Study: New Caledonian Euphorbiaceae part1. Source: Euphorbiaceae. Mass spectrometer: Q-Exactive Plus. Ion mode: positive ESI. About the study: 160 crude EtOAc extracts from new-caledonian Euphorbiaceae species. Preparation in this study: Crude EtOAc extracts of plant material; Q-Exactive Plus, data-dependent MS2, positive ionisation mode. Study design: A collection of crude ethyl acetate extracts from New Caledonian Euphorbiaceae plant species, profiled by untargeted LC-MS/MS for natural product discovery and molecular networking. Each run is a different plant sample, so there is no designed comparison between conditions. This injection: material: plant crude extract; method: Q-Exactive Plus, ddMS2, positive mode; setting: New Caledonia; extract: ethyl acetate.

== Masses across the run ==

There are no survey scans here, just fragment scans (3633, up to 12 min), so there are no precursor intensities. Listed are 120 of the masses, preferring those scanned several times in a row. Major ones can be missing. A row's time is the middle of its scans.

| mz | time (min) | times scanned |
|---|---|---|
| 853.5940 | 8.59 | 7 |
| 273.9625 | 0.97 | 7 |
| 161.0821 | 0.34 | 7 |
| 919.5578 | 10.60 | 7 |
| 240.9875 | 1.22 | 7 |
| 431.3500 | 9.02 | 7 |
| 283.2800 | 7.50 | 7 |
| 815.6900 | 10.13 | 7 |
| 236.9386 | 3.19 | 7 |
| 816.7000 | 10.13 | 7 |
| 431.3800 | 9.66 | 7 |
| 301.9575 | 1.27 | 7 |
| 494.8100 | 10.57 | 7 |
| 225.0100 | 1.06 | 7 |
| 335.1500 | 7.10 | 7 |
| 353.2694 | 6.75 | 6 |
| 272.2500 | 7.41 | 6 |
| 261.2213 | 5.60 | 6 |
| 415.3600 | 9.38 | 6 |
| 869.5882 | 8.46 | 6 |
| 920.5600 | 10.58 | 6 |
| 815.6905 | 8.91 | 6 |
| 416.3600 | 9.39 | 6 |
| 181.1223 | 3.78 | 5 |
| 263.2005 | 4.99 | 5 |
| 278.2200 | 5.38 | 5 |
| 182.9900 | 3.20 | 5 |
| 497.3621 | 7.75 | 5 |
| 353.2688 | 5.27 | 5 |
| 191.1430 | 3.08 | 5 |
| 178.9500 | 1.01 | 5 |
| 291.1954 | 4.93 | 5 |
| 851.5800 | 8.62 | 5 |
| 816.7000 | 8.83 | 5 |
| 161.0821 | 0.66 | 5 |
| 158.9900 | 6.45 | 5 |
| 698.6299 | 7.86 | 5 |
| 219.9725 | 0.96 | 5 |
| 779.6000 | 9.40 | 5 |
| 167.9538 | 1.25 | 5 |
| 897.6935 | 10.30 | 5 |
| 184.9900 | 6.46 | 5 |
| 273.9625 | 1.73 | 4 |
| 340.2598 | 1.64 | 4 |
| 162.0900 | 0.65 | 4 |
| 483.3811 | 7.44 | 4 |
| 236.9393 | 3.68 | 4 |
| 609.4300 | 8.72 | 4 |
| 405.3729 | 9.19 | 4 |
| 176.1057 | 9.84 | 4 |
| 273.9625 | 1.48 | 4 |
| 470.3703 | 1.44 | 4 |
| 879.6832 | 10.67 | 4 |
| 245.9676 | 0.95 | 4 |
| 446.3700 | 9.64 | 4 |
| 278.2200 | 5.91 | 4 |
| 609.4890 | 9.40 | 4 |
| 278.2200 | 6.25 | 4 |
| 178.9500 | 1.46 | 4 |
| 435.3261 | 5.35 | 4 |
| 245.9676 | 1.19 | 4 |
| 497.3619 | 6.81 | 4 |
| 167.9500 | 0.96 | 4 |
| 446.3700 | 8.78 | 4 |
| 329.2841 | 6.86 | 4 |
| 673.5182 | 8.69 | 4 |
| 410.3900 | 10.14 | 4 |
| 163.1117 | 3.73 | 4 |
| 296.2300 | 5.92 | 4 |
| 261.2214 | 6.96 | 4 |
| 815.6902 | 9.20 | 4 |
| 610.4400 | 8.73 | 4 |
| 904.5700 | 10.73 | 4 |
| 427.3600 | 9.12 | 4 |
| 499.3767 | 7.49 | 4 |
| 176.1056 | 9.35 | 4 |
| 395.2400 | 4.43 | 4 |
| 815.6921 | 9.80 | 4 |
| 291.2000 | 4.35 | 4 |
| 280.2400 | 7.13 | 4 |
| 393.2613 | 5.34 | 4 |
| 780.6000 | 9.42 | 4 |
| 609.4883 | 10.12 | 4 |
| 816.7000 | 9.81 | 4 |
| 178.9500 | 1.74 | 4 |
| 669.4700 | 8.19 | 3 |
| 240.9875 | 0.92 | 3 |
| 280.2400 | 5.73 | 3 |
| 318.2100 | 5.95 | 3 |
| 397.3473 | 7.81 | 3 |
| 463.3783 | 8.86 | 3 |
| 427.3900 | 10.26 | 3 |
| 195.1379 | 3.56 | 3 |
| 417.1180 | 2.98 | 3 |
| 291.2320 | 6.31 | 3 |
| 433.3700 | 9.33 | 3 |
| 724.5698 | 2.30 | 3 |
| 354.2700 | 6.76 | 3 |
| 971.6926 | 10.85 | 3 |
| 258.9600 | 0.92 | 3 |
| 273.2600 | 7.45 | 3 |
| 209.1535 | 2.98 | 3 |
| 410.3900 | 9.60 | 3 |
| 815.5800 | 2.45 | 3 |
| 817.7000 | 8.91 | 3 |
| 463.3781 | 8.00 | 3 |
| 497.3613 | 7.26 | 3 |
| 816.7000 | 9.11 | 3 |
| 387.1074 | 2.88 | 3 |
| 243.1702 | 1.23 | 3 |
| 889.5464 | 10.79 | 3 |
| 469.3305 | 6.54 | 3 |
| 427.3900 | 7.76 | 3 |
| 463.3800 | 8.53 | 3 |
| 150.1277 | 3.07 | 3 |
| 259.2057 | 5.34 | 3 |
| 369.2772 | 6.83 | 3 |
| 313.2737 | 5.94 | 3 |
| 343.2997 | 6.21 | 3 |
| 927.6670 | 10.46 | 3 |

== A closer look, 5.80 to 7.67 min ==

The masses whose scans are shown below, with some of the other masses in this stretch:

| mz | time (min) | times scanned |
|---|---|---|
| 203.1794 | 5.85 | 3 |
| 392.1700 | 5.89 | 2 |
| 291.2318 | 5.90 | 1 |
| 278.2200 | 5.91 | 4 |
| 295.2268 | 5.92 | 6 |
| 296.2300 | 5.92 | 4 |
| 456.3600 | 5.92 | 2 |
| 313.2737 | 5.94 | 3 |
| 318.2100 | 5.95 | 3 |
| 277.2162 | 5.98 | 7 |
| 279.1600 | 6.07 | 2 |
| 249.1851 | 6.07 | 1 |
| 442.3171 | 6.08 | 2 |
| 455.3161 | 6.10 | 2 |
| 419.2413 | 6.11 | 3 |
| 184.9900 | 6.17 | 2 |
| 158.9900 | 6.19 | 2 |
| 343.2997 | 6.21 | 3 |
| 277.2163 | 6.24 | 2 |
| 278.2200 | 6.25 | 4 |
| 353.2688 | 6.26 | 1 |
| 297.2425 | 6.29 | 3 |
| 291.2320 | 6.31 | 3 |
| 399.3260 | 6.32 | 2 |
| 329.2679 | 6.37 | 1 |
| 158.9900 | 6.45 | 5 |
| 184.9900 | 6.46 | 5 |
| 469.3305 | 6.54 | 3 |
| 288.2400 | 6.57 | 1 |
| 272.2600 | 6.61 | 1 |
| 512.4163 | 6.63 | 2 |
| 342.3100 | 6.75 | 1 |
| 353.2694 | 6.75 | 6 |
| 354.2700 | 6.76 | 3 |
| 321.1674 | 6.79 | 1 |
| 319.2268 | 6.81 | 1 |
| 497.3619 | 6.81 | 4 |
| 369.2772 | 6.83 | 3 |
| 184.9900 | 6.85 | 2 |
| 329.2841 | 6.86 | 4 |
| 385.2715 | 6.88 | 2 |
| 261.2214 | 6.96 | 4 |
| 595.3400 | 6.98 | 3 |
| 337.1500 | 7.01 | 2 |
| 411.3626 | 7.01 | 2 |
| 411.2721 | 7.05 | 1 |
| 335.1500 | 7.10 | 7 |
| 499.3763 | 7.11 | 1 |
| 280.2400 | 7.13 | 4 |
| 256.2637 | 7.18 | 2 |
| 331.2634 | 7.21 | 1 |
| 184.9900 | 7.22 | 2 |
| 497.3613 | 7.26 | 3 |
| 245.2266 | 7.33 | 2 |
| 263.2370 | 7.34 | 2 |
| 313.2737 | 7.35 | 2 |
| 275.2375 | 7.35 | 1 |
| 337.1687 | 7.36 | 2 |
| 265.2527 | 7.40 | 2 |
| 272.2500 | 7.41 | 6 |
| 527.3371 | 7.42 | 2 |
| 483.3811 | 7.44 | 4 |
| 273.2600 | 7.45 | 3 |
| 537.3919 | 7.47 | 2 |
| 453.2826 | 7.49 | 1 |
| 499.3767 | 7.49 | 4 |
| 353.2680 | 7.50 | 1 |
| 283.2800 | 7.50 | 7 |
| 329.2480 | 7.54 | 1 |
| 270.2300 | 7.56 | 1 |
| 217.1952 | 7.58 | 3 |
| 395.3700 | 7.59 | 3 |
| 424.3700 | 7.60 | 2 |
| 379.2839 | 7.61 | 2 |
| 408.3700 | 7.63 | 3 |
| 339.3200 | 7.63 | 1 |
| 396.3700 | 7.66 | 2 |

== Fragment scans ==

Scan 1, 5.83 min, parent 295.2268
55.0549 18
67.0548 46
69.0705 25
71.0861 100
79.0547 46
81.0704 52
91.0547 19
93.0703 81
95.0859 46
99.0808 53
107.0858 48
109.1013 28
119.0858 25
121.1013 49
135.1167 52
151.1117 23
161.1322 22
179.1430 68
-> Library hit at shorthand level: FA 18:3;O | C18H30O3 | [M+H]+. Compound class: fatty acid.
Annotated peaks: 179.1430 C12H19O+ | 161.1322 C12H17+ | 151.1117 C10H15O+ | 119.0858 C9H11+ | 109.1013 C8H13+ | 107.0858 C8H11+ | 99.0808 C6H11O+ | 95.0859 C7H11+ | 93.0703 C7H9+ | 91.0547 C7H7+ | 81.0704 C6H9+ | 79.0547 C6H7+ | 71.0861 C5H11+ | 69.0705 C5H9+ | 67.0548 C5H7+ | 55.0549 C4H7+

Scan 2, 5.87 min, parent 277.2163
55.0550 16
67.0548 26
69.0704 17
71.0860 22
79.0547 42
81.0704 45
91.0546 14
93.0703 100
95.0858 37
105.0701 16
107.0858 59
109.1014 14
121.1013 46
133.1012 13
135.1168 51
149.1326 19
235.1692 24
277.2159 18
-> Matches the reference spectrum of FA 18:3;O: C18H30O3, ion [M+H-H2O]+. Class: fatty acid.
Annotated peaks: 277.2159 C18H29O2+ precursor | 235.1692 C15H23O2+ | 149.1326 C11H17+ | 109.1014 C8H13+ | 107.0858 C8H11+ | 105.0701 C8H9+ | 95.0858 C7H11+ | 93.0703 C7H9+ | 91.0546 C7H7+ | 81.0704 C6H9+ | 79.0547 C6H7+ | 69.0704 C5H9+ | 67.0548 C5H7+ | 55.0550 C4H7+

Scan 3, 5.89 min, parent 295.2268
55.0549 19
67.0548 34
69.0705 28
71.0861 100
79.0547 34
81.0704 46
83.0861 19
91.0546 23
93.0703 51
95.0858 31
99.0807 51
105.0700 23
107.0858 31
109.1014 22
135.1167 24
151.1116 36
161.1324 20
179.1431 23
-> Lipid FA 18:3;O (C18H30O3, [M+H]+), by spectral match. (fatty acid).
Annotated peaks: 179.1431 C12H19O+ | 161.1324 C12H17+ | 151.1116 C10H15O+ | 109.1014 C8H13+ | 107.0858 C8H11+ | 105.0700 C8H9+ | 99.0807 C6H11O+ | 95.0858 C7H11+ | 93.0703 C7H9+ | 91.0546 C7H7+ | 83.0861 C6H11+ | 81.0704 C6H9+ | 79.0547 C6H7+ | 71.0861 C5H11+ | 69.0705 C5H9+ | 67.0548 C5H7+ | 55.0549 C4H7+

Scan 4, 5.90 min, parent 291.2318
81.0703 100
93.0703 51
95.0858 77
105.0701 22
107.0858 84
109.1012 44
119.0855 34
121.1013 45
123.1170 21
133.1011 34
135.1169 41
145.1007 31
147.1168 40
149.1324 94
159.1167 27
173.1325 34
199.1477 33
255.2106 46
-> [M+H]+, C19H30O2, CC12CCC3C(CCC4CC(O)CCC43C)C1CCC2=O, Androsterone [level 2] Alternative with the same formula: Dihydrotestosterone (CC12CCC3C(CCC4CC(=O)CCC43C)C1CCC2O). (Lipids and lipid-like molecules > Steroids and steroid derivatives).
Annotated peaks: 255.2106 C19H27+ | 173.1325 C13H17+ | 159.1167 C12H15+ | 149.1324 C11H17+ | 145.1007 C11H13+ | 123.1170 C9H15+ | 119.0855 C9H11+ | 109.1012 C8H13+ | 107.0858 C8H11+ | 105.0701 C8H9+ | 95.0858 C7H11+ | 93.0703 C7H9+ | 81.0703 C6H9+

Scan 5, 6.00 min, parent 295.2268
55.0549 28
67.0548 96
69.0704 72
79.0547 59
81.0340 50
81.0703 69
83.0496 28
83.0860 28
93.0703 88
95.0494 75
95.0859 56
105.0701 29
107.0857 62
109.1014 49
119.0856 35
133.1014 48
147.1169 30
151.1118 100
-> [M+H]+ of FA 18:3;O, C18H30O3; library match, given at the level the spectrum supports. Belongs to fatty acid.
Annotated peaks: 151.1118 C10H15O+ | 119.0856 C9H11+ | 109.1014 C8H13+ | 107.0857 C8H11+ | 105.0701 C8H9+ | 95.0859 C7H11+ | 95.0494 C6H7O+ | 93.0703 C7H9+ | 83.0860 C6H11+ | 83.0496 C5H7O+ | 81.0703 C6H9+ | 81.0340 C5H5O+ | 79.0547 C6H7+ | 69.0704 C5H9+ | 67.0548 C5H7+ | 55.0549 C4H7+

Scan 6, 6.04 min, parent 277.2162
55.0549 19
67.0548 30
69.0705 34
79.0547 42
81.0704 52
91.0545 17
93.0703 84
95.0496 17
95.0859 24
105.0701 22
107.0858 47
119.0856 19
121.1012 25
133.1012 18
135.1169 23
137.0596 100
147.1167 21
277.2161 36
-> C18H29O2+ fits the precursor's mass; [M+H]+ of C18H28O2. Structure not assigned.
Annotated peaks: 277.2161 C18H29O2+ precursor | 137.0596 C8H9O2+ | 119.0856 C9H11+ | 107.0858 C8H11+ | 105.0701 C8H9+ | 95.0859 C7H11+ | 95.0496 C6H7O+ | 93.0703 C7H9+ | 91.0545 C7H7+ | 81.0704 C6H9+ | 79.0547 C6H7+ | 69.0705 C5H9+ | 67.0548 C5H7+ | 55.0549 C4H7+

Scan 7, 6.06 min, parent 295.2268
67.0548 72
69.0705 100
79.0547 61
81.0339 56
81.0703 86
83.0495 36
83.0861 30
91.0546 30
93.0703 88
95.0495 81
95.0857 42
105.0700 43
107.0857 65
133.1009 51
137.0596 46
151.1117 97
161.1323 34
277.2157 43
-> Lipid FA 18:3;O (C18H30O3, [M+H]+), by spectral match. Class: fatty acid.
Annotated peaks: 277.2157 C18H29O2+ | 161.1323 C12H17+ | 151.1117 C10H15O+ | 107.0857 C8H11+ | 105.0700 C8H9+ | 95.0857 C7H11+ | 95.0495 C6H7O+ | 93.0703 C7H9+ | 91.0546 C7H7+ | 83.0861 C6H11+ | 83.0495 C5H7O+ | 81.0703 C6H9+ | 81.0339 C5H5O+ | 79.0547 C6H7+ | 69.0705 C5H9+ | 67.0548 C5H7+

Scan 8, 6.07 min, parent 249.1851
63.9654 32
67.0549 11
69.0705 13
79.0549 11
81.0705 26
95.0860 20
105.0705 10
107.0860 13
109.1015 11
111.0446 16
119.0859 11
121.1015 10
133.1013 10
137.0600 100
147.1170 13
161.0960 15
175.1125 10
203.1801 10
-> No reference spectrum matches. No confident formula. By mass alone: 161.0960 C11H13O+, 137.0600 C8H9O2+, 119.0859 C9H11+, 111.0446 C6H7O2+, 109.1015 C8H13+, 107.0860 C8H11+, 105.0705 C8H9+, 95.0860 C7H11+, 81.0705 C6H9+, 79.0549 C6H7+.

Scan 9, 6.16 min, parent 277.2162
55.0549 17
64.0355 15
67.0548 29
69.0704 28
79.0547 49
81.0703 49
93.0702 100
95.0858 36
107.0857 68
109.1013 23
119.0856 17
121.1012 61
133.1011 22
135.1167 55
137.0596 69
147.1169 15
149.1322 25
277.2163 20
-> Lipid FA 18:3;O (C18H30O3, [M+H-H2O]+), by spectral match. Belongs to fatty acid.
Annotated peaks: 277.2163 C18H29O2+ precursor | 149.1322 C11H17+ | 137.0596 C8H9O2+ | 119.0856 C9H11+ | 109.1013 C8H13+ | 107.0857 C8H11+ | 95.0858 C7H11+ | 93.0702 C7H9+ | 81.0703 C6H9+ | 79.0547 C6H7+ | 69.0704 C5H9+ | 67.0548 C5H7+ | 55.0549 C4H7+

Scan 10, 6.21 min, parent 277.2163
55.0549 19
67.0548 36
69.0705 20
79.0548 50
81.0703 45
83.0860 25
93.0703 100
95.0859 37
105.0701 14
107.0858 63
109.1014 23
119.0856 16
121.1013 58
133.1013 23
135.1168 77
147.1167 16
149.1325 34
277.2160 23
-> [M+H-H2O]+ of FA 18:3;O, C18H30O3; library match, given at the level the spectrum supports. (fatty acid).
Annotated peaks: 277.2160 C18H29O2+ precursor | 149.1325 C11H17+ | 119.0856 C9H11+ | 109.1014 C8H13+ | 107.0858 C8H11+ | 105.0701 C8H9+ | 95.0859 C7H11+ | 93.0703 C7H9+ | 83.0860 C6H11+ | 81.0703 C6H9+ | 79.0548 C6H7+ | 69.0705 C5H9+ | 67.0548 C5H7+ | 55.0549 C4H7+

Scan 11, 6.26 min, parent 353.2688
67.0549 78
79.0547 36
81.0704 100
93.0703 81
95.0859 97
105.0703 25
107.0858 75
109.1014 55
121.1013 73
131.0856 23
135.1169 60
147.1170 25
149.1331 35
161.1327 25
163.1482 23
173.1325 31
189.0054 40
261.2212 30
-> MG 18:3, C21H36O4, [M+H]+ (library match). Compound class: monoacylglycerol.
Annotated peaks: 261.2212 C18H29O+ | 173.1325 C13H17+ | 163.1482 C12H19+ | 161.1327 C12H17+ | 149.1331 C11H17+ | 131.0856 C10H11+ | 109.1014 C8H13+ | 107.0858 C8H11+ | 105.0703 C8H9+ | 95.0859 C7H11+ | 93.0703 C7H9+ | 81.0704 C6H9+ | 79.0547 C6H7+ | 67.0549 C5H7+

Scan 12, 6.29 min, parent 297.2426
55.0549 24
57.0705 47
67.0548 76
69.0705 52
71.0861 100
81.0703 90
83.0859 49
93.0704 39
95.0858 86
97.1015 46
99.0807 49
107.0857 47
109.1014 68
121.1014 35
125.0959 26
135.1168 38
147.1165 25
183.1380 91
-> [M+H]+ of FA 18:2;O, C18H32O3; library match, given at the level the spectrum supports. Class: fatty acid.
Annotated peaks: 125.0959 C8H13O+ | 109.1014 C8H13+ | 107.0857 C8H11+ | 99.0807 C6H11O+ | 97.1015 C7H13+ | 95.0858 C7H11+ | 93.0704 C7H9+ | 83.0859 C6H11+ | 81.0703 C6H9+ | 71.0861 C5H11+ | 69.0705 C5H9+ | 67.0548 C5H7+ | 57.0705 C4H9+ | 55.0549 C4H7+

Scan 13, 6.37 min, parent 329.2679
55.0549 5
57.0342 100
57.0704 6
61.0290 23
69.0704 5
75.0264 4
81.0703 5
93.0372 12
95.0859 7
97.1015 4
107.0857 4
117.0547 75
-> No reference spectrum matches. No confident formula. By mass alone: 117.0547 C5H9O3+, 95.0859 C7H11+, 81.0703 C6H9+, 69.0704 C5H9+, 61.0290 C2H5O2+, 57.0704 C4H9+, 55.0549 C4H7+.

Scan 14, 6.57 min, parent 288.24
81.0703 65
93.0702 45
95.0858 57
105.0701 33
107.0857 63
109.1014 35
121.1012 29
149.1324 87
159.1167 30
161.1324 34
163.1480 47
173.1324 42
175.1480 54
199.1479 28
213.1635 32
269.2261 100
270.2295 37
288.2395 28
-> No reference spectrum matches. No confident formula. By mass alone: 163.1480 C12H19+, 149.1324 C11H17+, 109.1014 C8H13+, 107.0857 C8H11+, 95.0858 C7H11+, 93.0702 C7H9+, 81.0703 C6H9+.

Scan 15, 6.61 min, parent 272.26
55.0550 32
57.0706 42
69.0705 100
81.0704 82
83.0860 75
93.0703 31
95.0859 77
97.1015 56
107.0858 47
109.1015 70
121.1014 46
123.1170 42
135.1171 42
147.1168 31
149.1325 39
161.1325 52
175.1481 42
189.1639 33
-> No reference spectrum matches. No confident formula. By mass alone: 97.1015 C7H13+, 83.0860 C6H11+.

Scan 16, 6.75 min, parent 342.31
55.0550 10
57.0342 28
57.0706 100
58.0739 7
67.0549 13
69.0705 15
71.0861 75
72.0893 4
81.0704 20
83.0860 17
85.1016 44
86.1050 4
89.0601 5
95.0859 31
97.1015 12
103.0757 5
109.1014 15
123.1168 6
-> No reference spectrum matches. No confident formula. By mass alone: 123.1168 C9H15+, 109.1014 C8H13+, 97.1015 C7H13+, 95.0859 C7H11+, 89.0601 C4H9O2+, 85.1016 C6H13+, 83.0860 C6H11+, 81.0704 C6H9+, 71.0861 C5H11+, 69.0705 C5H9+.

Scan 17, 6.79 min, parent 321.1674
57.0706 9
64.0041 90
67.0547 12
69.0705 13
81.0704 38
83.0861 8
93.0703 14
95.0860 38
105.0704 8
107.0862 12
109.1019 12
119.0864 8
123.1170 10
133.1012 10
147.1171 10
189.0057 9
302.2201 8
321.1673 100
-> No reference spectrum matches. No confident formula. By mass alone: 123.1170 C9H15+, 107.0862 C8H11+, 105.0704 C8H9+, 95.0860 C7H11+, 93.0703 C7H9+, 83.0861 C6H11+, 81.0704 C6H9+, 69.0705 C5H9+, 67.0547 C5H7+.

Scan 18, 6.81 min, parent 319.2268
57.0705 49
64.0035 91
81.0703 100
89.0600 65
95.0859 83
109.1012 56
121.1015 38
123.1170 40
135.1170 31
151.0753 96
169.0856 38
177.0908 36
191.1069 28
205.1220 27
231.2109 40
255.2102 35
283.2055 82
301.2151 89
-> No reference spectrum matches. No confident formula. By mass alone: 123.1170 C9H15+, 109.1012 C8H13+, 95.0859 C7H11+, 89.0600 C4H9O2+, 81.0703 C6H9+.

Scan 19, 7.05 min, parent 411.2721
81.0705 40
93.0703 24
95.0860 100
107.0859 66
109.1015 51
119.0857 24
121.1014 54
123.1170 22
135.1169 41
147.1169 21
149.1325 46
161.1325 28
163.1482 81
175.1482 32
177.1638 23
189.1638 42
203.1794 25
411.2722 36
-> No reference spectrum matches. No confident formula. By mass alone: 163.1482 C12H19+, 161.1325 C12H17+, 149.1325 C11H17+, 123.1170 C9H15+, 119.0857 C9H11+, 109.1015 C8H13+, 107.0859 C8H11+, 95.0860 C7H11+, 93.0703 C7H9+, 81.0705 C6H9+.

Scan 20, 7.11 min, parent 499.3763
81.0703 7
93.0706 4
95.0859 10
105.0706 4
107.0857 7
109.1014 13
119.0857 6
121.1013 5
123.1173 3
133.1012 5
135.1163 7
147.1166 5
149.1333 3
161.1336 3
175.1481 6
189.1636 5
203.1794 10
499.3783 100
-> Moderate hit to 2a-Acetoxy-3,22-stictandione, CC(=O)OC1CC2(C)C(CCC3(C)C2CCC2C4(C)CCC(C)(C)C(=O)C4CCC23C)C(C)(C)C1=O; C32H50O4 as [M+H]+. The formula is firmer than the structure.
Annotated peaks: 499.3783 C32H51O4+ precursor | 203.1794 C15H23+ | 189.1636 C14H21+ | 175.1481 C13H19+ | 161.1336 C12H17+ | 149.1333 C11H17+ | 123.1173 C9H15+ | 119.0857 C9H11+ | 109.1014 C8H13+ | 107.0857 C8H11+ | 105.0706 C8H9+ | 95.0859 C7H11+ | 93.0706 C7H9+ | 81.0703 C6H9+

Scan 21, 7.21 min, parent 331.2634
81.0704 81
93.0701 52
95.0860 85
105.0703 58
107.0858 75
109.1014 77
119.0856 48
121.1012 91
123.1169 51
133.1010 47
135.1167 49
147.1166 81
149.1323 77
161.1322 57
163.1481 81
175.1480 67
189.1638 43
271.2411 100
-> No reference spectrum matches. No confident formula. By mass alone: 163.1481 C12H19+, 161.1322 C12H17+, 149.1323 C11H17+, 123.1169 C9H15+, 119.0856 C9H11+, 109.1014 C8H13+, 107.0858 C8H11+, 105.0703 C8H9+, 95.0860 C7H11+, 93.0701 C7H9+, 81.0704 C6H9+.

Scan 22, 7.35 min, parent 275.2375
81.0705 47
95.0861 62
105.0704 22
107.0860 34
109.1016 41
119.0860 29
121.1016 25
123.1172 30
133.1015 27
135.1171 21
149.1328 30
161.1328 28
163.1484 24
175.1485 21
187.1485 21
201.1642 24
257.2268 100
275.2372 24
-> [M+H-H2O]+ of 14-(hydroxymethyl)-5,9-dimethyltetracyclo[11.2.1.0,.0,]hexadecan-5-ol (C19H32O2); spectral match. CC1(O)CCCC2(C)C1CCC13CC(CO)C(CCC12)C3. Class: Lipids and lipid-like molecules / Prenol lipids.
Annotated peaks: 275.2372 C19H31O+ precursor | 257.2268 C19H29+ | 201.1642 C15H21+ | 187.1485 C14H19+ | 175.1485 C13H19+ | 163.1484 C12H19+ | 161.1328 C12H17+ | 149.1328 C11H17+ | 123.1172 C9H15+ | 119.0860 C9H11+ | 109.1016 C8H13+ | 107.0860 C8H11+ | 105.0704 C8H9+ | 95.0861 C7H11+ | 81.0705 C6H9+

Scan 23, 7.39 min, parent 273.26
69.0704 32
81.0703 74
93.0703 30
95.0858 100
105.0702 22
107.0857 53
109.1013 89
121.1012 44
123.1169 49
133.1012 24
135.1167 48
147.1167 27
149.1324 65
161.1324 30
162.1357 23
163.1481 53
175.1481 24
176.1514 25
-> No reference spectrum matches. No confident formula. By mass alone: 93.0703 C7H9+, 81.0703 C6H9+, 69.0704 C5H9+.

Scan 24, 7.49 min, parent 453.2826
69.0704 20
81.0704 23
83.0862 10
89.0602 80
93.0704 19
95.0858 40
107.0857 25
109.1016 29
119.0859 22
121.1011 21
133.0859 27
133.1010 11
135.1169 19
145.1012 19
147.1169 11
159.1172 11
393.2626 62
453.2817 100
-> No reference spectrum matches. No confident formula. By mass alone: 159.1172 C12H15+, 145.1012 C11H13+, 119.0859 C9H11+, 109.1016 C8H13+, 107.0857 C8H11+, 95.0858 C7H11+, 93.0704 C7H9+, 89.0602 C4H9O2+, 81.0704 C6H9+, 69.0704 C5H9+.

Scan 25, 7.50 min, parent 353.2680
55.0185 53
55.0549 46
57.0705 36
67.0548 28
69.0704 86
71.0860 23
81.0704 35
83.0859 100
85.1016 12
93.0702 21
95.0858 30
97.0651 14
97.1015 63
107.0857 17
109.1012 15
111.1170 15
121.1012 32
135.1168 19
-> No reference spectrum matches. No confident formula. By mass alone: 111.1170 C8H15+, 109.1012 C8H13+, 107.0857 C8H11+, 97.1015 C7H13+, 97.0651 C6H9O+, 95.0858 C7H11+, 93.0702 C7H9+, 85.1016 C6H13+, 83.0859 C6H11+, 81.0704 C6H9+, 71.0860 C5H11+, 69.0704 C5H9+, 67.0548 C5H7+.

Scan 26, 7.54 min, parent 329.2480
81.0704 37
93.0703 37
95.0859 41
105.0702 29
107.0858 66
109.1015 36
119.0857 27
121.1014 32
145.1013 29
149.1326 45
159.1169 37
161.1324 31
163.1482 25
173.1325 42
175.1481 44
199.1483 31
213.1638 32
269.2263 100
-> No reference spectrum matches. No confident formula. By mass alone: 173.1325 C13H17+, 163.1482 C12H19+, 161.1324 C12H17+, 159.1169 C12H15+, 149.1326 C11H17+, 145.1013 C11H13+, 119.0857 C9H11+, 109.1015 C8H13+, 107.0858 C8H11+, 105.0702 C8H9+, 95.0859 C7H11+, 93.0703 C7H9+, 81.0704 C6H9+.

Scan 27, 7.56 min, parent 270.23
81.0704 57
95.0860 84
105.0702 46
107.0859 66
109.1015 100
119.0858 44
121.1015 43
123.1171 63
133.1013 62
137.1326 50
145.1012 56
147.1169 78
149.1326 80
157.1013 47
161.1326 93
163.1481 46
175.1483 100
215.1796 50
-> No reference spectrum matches. No confident formula.

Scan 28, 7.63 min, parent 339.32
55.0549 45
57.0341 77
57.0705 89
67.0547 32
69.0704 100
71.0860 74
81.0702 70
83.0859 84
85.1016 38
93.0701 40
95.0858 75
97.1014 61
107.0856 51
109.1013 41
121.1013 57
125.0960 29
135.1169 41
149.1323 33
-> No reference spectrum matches. No confident formula. By mass alone: 125.0960 C8H13O+, 109.1013 C8H13+, 107.0856 C8H11+, 97.1014 C7H13+, 95.0858 C7H11+, 93.0701 C7H9+, 85.1016 C6H13+, 83.0859 C6H11+, 81.0702 C6H9+, 71.0860 C5H11+, 69.0704 C5H9+, 67.0547 C5H7+, 57.0341 C3H5O+.

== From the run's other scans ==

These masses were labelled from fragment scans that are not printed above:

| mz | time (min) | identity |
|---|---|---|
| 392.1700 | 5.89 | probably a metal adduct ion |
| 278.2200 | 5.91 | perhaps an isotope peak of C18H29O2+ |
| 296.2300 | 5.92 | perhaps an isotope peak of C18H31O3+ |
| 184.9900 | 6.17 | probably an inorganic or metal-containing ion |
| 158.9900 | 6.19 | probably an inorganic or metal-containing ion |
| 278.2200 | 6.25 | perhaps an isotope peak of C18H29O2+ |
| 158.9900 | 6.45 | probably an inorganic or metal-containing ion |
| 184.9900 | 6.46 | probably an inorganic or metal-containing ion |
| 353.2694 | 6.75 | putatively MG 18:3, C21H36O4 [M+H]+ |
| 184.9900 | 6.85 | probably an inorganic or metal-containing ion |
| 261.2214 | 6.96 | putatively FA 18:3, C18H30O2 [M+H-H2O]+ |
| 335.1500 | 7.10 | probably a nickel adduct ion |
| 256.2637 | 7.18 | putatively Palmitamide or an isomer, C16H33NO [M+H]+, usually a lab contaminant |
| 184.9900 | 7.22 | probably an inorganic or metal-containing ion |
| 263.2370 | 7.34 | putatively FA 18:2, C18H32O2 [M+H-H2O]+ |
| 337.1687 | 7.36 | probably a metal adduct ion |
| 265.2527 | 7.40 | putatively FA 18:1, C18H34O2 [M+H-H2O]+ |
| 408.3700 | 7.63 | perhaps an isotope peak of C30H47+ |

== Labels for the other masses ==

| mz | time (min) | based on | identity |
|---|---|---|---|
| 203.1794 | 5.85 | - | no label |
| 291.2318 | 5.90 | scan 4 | putatively Androsterone or an isomer, C19H30O2 [M+H]+ |
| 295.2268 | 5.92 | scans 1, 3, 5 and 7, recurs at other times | putatively FA 18:3;O, C18H30O3 [M+H]+ (perhaps background, or a peak's tail) |
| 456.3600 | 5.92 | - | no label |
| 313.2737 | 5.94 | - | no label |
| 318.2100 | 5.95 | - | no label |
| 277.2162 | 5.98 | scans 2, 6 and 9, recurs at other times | putatively FA 18:3;O, C18H30O3 [M+H-H2O]+ (perhaps background, or a peak's tail) |
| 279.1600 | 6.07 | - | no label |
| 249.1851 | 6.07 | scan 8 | no label |
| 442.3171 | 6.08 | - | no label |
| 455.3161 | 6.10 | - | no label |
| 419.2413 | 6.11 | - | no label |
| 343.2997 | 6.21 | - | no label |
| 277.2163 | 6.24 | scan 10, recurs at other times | putatively FA 18:3;O, C18H30O3 [M+H-H2O]+ (perhaps background, or a peak's tail) |
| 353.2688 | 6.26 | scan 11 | putatively MG 18:3, C21H36O4 [M+H]+ |
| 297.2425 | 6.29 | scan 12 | putatively FA 18:2;O, C18H32O3 [M+H]+ |
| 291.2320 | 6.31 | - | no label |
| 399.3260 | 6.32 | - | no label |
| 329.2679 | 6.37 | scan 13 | no label |
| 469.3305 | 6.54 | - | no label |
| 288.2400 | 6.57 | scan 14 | no label |
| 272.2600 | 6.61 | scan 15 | no label |
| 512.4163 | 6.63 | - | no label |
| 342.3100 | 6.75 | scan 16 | no label |
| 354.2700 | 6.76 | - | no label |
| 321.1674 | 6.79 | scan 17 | no label |
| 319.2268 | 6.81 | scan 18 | no label |
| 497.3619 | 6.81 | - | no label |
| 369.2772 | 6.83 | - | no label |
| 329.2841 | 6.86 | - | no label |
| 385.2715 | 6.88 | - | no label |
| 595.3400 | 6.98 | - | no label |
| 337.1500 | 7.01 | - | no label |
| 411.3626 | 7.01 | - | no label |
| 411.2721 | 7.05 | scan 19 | no label |
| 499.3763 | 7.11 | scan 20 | tentatively 2a-Acetoxy-3,22-stictandione or an isomer, C32H50O4 [M+H]+ |
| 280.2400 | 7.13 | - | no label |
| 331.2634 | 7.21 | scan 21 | no label |
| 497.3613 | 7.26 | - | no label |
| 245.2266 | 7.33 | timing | probably [M+H-2H2O]+ of the molecule that gives 263.2370 (putatively FA 18:2) |
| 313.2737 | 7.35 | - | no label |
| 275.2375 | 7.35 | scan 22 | putatively 14-(hydroxymethyl)-5,9-dimethyltetracyclo[11.2.1.0,.0,]hexadecan-5-ol, C19H32O2 [M+H-H2O]+ |
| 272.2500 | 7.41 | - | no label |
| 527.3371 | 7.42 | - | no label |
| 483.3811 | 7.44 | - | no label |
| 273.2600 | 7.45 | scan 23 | no label |
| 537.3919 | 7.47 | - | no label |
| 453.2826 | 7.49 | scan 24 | no label |
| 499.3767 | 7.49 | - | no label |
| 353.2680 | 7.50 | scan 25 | no label |
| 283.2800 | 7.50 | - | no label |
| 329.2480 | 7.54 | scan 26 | no label |
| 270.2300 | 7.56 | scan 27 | no label |
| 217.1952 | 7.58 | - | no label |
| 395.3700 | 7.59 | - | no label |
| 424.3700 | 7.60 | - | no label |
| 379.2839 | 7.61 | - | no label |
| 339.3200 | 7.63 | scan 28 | no label |
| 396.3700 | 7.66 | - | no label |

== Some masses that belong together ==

- At 7.34 min, 2 masses probably come from one molecule, putatively FA 18:2 (C18H32O2): 263.2370 [M+H-H2O]+ and 245.2266 [M+H-2H2O]+.